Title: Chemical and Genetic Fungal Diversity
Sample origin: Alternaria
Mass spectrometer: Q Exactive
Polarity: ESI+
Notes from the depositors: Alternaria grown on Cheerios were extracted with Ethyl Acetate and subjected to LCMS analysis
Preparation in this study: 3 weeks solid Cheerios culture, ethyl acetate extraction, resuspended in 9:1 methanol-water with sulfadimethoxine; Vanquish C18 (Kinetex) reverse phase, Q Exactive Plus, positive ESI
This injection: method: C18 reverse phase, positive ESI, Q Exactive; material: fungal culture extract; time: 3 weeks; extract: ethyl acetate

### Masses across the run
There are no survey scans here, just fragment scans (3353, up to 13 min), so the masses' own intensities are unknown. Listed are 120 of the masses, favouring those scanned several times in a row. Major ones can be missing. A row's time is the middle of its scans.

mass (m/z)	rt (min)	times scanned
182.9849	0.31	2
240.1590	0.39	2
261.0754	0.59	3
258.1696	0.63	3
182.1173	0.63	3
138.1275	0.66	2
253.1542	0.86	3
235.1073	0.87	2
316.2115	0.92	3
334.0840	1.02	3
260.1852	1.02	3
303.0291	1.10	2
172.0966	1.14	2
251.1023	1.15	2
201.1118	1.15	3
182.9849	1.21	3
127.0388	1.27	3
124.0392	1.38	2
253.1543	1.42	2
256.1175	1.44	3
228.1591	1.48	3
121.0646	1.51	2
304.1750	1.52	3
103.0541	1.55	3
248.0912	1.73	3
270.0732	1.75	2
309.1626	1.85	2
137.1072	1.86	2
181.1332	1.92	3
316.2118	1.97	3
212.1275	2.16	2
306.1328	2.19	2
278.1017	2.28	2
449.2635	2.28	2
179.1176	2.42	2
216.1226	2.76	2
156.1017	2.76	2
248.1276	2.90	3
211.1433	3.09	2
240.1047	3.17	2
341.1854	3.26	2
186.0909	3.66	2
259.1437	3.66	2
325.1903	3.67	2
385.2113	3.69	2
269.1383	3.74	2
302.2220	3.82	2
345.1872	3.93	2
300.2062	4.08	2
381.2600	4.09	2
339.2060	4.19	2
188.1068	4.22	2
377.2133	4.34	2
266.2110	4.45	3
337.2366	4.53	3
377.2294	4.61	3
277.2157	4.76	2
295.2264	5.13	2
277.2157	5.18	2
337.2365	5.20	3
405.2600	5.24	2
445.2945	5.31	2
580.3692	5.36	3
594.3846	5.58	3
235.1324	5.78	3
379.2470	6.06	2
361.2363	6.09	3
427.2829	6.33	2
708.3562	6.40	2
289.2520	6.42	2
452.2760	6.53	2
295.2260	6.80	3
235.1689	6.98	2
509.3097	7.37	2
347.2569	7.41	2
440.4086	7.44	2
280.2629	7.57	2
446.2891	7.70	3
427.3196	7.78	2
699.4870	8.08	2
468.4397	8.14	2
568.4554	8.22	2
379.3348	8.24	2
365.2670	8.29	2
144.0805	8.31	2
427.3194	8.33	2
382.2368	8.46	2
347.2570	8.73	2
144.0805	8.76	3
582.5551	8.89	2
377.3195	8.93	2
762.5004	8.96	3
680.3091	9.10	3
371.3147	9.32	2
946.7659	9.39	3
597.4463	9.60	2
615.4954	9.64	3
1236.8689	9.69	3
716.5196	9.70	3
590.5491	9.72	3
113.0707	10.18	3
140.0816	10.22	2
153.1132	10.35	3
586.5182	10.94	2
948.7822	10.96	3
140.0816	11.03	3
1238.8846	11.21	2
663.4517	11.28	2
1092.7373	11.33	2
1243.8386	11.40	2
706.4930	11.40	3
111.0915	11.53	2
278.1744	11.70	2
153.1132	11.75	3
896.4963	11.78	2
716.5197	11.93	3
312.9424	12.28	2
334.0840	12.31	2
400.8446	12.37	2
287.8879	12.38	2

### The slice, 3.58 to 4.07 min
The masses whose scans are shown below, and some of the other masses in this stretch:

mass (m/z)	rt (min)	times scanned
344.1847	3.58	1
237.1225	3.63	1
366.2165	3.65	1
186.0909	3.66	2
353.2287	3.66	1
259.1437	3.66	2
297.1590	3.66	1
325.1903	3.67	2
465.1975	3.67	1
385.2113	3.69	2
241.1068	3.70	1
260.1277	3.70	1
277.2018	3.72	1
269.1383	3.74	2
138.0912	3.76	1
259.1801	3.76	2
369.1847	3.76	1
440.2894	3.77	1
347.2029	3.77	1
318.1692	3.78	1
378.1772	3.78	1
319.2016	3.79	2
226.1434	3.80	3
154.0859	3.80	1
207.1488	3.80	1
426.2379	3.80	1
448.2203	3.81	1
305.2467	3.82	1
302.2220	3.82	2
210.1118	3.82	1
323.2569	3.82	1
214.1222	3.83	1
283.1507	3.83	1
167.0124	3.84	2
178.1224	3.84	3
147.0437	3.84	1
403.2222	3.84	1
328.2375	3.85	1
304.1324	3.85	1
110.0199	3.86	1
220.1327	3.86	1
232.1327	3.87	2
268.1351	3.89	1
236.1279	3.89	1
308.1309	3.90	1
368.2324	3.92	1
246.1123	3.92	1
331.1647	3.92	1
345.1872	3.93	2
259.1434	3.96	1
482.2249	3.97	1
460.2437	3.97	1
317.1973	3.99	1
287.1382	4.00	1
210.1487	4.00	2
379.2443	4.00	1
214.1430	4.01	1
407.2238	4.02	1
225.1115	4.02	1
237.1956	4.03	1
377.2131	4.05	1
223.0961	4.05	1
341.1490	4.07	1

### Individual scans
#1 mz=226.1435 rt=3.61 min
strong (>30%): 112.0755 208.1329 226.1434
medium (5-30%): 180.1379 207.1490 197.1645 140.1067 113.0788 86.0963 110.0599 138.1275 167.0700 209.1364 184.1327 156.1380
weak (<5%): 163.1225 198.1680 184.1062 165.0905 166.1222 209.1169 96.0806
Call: Assigned product ions: 208.1329 C12H18NO2+, 180.1379 C11H18NO+, 140.1067 C8H14NO+, 112.0755 C6H10NO+, 110.0599 C6H8NO+, 86.0963 C5H12N+. The ion is C12H20NO3+. Estimated probability 1.00.

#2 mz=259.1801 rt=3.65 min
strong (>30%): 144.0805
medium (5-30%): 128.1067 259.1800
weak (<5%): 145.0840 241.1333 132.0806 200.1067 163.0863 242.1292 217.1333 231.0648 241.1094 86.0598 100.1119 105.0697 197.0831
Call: Assigned product ions: 144.0805 C10H10N+, 128.1067 C7H14NO+. C16H23N2O+; most likely C16H22N2O as [M+H]+. No structure assigned. Estimated probability 0.95. Likely class: Indoles and derivatives.

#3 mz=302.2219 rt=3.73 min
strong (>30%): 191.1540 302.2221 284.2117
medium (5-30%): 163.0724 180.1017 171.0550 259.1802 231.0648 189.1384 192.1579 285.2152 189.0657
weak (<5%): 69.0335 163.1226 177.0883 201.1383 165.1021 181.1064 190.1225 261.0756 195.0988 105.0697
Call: Assigned ions: 284.2117 C18H26N3+, 259.1802 C16H23N2O+, 191.1540 C12H19N2+, 189.1384 C12H17N2+, 163.1226 C10H15N2+, 69.0335 C4H5O+. The ion is C18H28N3O+. Estimated probability 0.96.

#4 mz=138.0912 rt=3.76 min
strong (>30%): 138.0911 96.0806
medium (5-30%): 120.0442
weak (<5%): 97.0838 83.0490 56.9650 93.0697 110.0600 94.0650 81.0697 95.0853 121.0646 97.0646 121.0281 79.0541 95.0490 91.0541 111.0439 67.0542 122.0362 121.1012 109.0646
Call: Losses from the precursor: C2H2O to 96.0806. Assigned ions: 96.0806 C6H10N+, 93.0697 C7H9+, 83.0490 C5H7O+. C8H12NO+; most likely C8H11NO as [M+H]+. No structure assigned. Estimated probability 0.85.
Ranked candidates for C8H11NO [M+H]+:
  2-Acetyl-1-ethylpyrrole, CCn1cccc1C(C)=O 9%
  1-(2,4-dimethyl-1H-pyrrol-3-yl)ethanone, CC(=O)c1c(C)c[nH]c1C 9%
  none of these 82%

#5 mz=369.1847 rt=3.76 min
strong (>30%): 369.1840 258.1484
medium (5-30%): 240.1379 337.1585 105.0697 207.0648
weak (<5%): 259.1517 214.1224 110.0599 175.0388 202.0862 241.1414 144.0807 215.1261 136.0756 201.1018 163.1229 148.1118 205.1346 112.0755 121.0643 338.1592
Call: Losses from the precursor: CH4O to 337.1585. The ion is C13H26N6NaO5+. Another ion of the same compound would help confirm this.

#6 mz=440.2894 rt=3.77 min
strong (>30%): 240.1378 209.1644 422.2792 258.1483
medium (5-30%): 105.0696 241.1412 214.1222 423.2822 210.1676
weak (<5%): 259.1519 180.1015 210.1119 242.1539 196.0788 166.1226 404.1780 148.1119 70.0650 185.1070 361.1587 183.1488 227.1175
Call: Peaks explained: 422.2792 C26H36N3O2+, 258.1483 C16H20NO2+, 240.1378 C16H18NO+, 214.1222 C14H16NO+, 209.1644 C12H21N2O+, 105.0696 C8H9+. C26H38N3O3+; most likely C26H37N3O3 as [M+H]+. No structure assigned. Estimated probability 0.75.

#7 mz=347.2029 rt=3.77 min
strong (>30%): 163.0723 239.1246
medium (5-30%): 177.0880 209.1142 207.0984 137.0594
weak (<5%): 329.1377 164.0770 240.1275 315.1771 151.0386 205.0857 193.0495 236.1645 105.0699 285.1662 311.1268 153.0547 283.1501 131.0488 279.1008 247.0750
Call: Fragments: 177.0880 C7H9N6+, 163.0723 C6H7N6+. Tentatively COCNc1nc(N(COC)COC)nc(N(COC)COC)n1 (C13H26N6O5, [M+H]+). Estimated probability 0.69.
Ranked candidates for C13H26N6O5 [M+H]+:
  COCNc1nc(N(COC)COC)nc(N(COC)COC)n1 69%
  none of these 31%

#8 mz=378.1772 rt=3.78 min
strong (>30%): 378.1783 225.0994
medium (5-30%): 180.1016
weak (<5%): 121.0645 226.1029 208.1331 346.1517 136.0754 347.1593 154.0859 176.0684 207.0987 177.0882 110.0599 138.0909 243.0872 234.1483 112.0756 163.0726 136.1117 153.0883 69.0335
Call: Fragments with one fitting formula: 136.0754 C8H10NO+, 121.0645 C8H9O+.

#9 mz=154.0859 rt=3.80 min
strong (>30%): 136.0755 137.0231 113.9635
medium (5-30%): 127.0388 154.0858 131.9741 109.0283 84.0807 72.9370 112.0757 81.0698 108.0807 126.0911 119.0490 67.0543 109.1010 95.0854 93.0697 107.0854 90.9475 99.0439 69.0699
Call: Losses from the precursor: H2O to 136.0755, C2H2O to 112.0757, C2H7N to 109.0283, CH2O2 to 108.0807. The ion is C8H12NO2+. A better scan would help confirm this. Estimated probability 0.97.
Ranked candidates for C8H13NO3 [M+H-H2O]+:
  1-Acetamidocyclopentanecarboxylic acid, CC(=O)NC1(C(=O)O)CCCC1 28%
  none of these 72%

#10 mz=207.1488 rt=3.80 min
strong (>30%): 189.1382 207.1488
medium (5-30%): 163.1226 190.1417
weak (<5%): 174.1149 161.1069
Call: Peaks explained: 189.1382 C12H17N2+, 163.1226 C10H15N2+. The ion is C12H19N2O+. Estimated probability 0.99.

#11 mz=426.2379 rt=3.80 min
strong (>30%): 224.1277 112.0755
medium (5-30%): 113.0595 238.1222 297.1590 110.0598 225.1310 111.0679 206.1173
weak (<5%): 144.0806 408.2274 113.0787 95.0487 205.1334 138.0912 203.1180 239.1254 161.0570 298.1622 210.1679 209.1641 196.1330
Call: Peaks explained: 238.1222 C16H16NO+, 224.1277 C12H18NO3+, 113.0595 C6H9O2+, 112.0755 C6H10NO+. C24H32N3O4+; most likely C24H31N3O4 as [M+H]+. No structure assigned. Estimated probability 0.71.

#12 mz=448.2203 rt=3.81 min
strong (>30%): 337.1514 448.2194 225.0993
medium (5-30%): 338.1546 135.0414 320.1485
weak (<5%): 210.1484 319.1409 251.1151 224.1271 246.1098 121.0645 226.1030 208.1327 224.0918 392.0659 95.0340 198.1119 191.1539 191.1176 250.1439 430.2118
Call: Appears at about the same time as scan 11, and the two masses fit one molecule, C24H31N3O4, as [M+H]+ there and [M+Na]+ here. That would make the ion C24H31N3NaO4+.

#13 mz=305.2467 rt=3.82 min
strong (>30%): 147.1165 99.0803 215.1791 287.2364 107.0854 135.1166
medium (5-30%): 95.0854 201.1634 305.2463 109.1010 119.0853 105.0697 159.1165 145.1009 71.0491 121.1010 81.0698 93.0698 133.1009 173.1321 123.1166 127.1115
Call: The ion is C20H33O2+. Estimated probability 1.00.

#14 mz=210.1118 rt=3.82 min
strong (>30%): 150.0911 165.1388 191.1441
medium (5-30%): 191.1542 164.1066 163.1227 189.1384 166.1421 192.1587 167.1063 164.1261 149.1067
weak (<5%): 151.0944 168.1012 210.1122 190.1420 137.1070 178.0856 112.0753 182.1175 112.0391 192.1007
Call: Losses from the precursor: CH2O2 to 164.1066, C2H4O2 to 150.0911. Assigned ions: 167.1063 C10H15O2+, 164.1066 C10H14NO+, 150.0911 C9H12NO+. C11H16NO3+; most likely C11H15NO3 as [M+H]+. No structure assigned.

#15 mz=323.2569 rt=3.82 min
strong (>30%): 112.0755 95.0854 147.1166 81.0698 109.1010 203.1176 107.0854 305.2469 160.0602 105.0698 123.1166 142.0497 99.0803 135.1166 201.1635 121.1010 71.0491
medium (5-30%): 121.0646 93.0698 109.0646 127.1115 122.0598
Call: Losses from the precursor: H2O to 305.2469. Fragments: 147.1166 C11H15+, 95.0854 C7H11+. C20H35O3+; most likely C20H34O3 as [M+H]+. No structure assigned. Estimated probability 0.84.

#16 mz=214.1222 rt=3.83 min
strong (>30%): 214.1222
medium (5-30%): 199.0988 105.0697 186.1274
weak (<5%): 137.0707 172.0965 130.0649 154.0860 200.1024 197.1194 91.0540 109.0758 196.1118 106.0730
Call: Fragments: 186.1274 C13H16N+, 130.0649 C9H8N+, 105.0697 C8H9+. The ion is C14H16NO+. Estimated probability 0.98.

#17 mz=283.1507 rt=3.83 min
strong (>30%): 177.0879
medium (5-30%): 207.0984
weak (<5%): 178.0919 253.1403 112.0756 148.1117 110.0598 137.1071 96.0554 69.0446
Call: Tentative composition C11H19N6O3+. May be an in-source fragment. Estimated probability 0.71.

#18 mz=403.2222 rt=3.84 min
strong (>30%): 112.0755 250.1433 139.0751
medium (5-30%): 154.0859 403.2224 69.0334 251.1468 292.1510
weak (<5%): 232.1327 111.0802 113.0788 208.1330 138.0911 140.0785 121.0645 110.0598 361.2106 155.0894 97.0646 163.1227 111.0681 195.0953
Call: Ranked ion formulas (unconfirmed): C22H31N2O5+, score 0.55. Top candidate: [M+H]+ of C22H30N2O5. Under C22H31N2O5+: peaks explained: 250.1433 C14H20NO3+, 154.0859 C8H12NO2+, 139.0751 C8H11O2+, 112.0755 C6H10NO+.

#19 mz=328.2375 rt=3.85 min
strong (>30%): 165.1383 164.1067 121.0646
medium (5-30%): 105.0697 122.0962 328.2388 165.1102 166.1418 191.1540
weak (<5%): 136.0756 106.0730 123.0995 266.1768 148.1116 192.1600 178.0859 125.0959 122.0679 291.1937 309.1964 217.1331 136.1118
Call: Tentative composition C20H30N3O+. Another ion of the same compound would help confirm this. Estimated probability 0.55.

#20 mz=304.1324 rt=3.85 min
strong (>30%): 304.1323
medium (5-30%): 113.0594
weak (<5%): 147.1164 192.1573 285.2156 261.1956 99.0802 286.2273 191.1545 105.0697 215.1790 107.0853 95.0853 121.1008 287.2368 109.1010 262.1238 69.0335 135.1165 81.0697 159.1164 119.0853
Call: Fragments with one fitting formula: 147.1164 C11H15+, 113.0594 C6H9O2+, 107.0853 C8H11+, 105.0697 C8H9+, 99.0802 C6H11O+. Ranked ion formulas (unconfirmed): C20H18NO2+, score 0.34.

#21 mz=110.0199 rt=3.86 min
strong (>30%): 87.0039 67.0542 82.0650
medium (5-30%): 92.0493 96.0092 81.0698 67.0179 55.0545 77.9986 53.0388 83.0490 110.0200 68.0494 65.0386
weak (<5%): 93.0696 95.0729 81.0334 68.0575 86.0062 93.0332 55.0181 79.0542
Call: Fragments with one fitting formula: 65.0386 C5H5+.

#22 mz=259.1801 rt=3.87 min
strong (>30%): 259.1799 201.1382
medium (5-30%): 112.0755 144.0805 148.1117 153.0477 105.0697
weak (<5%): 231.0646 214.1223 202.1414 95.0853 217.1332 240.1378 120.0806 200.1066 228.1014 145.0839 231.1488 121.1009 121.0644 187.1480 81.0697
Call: Fragments with one fitting formula: 148.1117 C10H14N+, 144.0805 C10H10N+, 112.0755 C6H10NO+, 105.0697 C8H9+, 95.0853 C7H11+. Ranked ion formulas (unconfirmed): C16H23N2O+, score 0.28.

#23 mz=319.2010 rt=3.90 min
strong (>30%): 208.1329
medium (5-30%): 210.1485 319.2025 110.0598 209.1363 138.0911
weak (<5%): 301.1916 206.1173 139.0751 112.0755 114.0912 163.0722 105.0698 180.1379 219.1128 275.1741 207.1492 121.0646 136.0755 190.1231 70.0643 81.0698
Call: Assigned ions: 210.1485 C12H20NO2+, 208.1329 C12H18NO2+. Tentative composition C18H27N2O3+. Estimated probability 0.81.

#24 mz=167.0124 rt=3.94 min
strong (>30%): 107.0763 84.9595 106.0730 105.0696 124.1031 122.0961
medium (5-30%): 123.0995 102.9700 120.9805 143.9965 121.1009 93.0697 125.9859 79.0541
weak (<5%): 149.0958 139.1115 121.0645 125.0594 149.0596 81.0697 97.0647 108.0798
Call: Reads as inorganic or metal-containing ion. A better scan would help confirm this. Estimated probability 0.78.

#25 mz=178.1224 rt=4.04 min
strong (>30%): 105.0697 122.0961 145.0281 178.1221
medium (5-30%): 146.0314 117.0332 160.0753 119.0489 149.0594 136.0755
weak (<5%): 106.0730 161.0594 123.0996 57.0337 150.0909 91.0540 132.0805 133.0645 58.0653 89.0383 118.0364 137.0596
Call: Likely N-Phenethylpropionamide, CCC(=O)NCCc1ccccc1 (C11H15NO, [M+H]+). Estimated probability 0.73. Likely class: Benzene and substituted derivatives.
Ranked candidates for C11H15NO [M+H]+:
  N-Phenethylpropionamide, CCC(=O)NCCc1ccccc1 73%
  none of these 27%

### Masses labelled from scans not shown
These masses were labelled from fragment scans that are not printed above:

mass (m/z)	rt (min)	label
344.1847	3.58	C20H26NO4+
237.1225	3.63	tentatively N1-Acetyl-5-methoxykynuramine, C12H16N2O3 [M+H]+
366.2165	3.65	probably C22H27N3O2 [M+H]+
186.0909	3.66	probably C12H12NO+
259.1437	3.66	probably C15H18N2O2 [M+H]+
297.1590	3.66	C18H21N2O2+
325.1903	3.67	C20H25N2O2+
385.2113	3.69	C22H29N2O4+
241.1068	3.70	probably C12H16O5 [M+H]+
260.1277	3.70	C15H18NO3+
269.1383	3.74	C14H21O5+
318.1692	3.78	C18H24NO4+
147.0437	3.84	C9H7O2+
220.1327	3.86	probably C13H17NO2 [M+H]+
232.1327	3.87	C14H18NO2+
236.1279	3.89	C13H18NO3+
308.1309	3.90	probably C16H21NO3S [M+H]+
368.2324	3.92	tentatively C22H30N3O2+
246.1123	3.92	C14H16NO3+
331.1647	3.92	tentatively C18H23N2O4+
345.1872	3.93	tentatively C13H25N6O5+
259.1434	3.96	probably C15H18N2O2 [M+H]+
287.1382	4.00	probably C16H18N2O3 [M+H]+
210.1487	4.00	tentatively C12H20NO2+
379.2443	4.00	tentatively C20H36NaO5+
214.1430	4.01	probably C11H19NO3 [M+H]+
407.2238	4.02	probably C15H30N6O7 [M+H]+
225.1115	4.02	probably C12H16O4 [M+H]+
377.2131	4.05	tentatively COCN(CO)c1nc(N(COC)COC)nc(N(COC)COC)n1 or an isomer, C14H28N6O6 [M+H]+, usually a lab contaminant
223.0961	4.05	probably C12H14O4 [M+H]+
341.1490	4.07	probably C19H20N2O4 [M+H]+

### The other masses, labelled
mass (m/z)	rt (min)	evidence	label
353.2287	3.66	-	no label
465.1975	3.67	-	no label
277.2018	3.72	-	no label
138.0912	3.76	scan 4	probably C8H11NO [M+H]+
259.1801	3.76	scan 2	probably C16H22N2O [M+H]+
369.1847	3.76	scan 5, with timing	probably [M+Na]+ of the molecule that gives 347.2029 (tentatively COCNc1nc(N(COC)COC)nc(N(COC)COC)n1), usually a lab contaminant
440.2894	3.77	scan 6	probably C26H37N3O3 [M+H]+
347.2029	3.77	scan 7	tentatively COCNc1nc(N(COC)COC)nc(N(COC)COC)n1, C13H26N6O5 [M+H]+, usually a lab contaminant
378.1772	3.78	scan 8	no label
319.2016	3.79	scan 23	tentatively C18H27N2O3+
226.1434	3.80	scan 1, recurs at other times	C12H20NO3+ (perhaps background, or a peak's tail)
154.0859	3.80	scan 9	probably C8H12NO2+
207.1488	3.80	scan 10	C12H19N2O+
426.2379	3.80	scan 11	probably C24H31N3O4 [M+H]+
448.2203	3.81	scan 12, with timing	probably [M+Na]+ of the molecule that gives 426.2379 (C24H31N3O4)
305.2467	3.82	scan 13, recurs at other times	C20H33O2+ (perhaps background, or a peak's tail)
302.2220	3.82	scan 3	C18H28N3O+
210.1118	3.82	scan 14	probably C11H15NO3 [M+H]+
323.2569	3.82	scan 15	probably C20H34O3 [M+H]+
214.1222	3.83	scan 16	C14H16NO+
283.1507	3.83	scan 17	tentatively C11H19N6O3+
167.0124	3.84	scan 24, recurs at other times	probably an inorganic or metal-containing ion (perhaps background, or a peak's tail)
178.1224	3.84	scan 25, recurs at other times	likely N-Phenethylpropionamide, C11H15NO [M+H]+ (perhaps background, or a peak's tail)
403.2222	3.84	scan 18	no label
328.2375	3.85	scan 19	tentatively C20H30N3O+
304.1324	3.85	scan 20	no label
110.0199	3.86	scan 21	no label
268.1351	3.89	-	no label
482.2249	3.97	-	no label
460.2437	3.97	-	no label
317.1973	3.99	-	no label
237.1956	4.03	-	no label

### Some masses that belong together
- At 3.77 min, 2 masses probably come from one molecule, tentatively COCNc1nc(N(COC)COC)nc(N(COC)COC)n1 (C13H26N6O5), usually a lab contaminant: 347.2029 [M+H]+ and 369.1847 [M+Na]+.
- At 3.80 min, 2 masses probably come from one molecule, C24H31N3O4: 426.2379 [M+H]+ and 448.2203 [M+Na]+.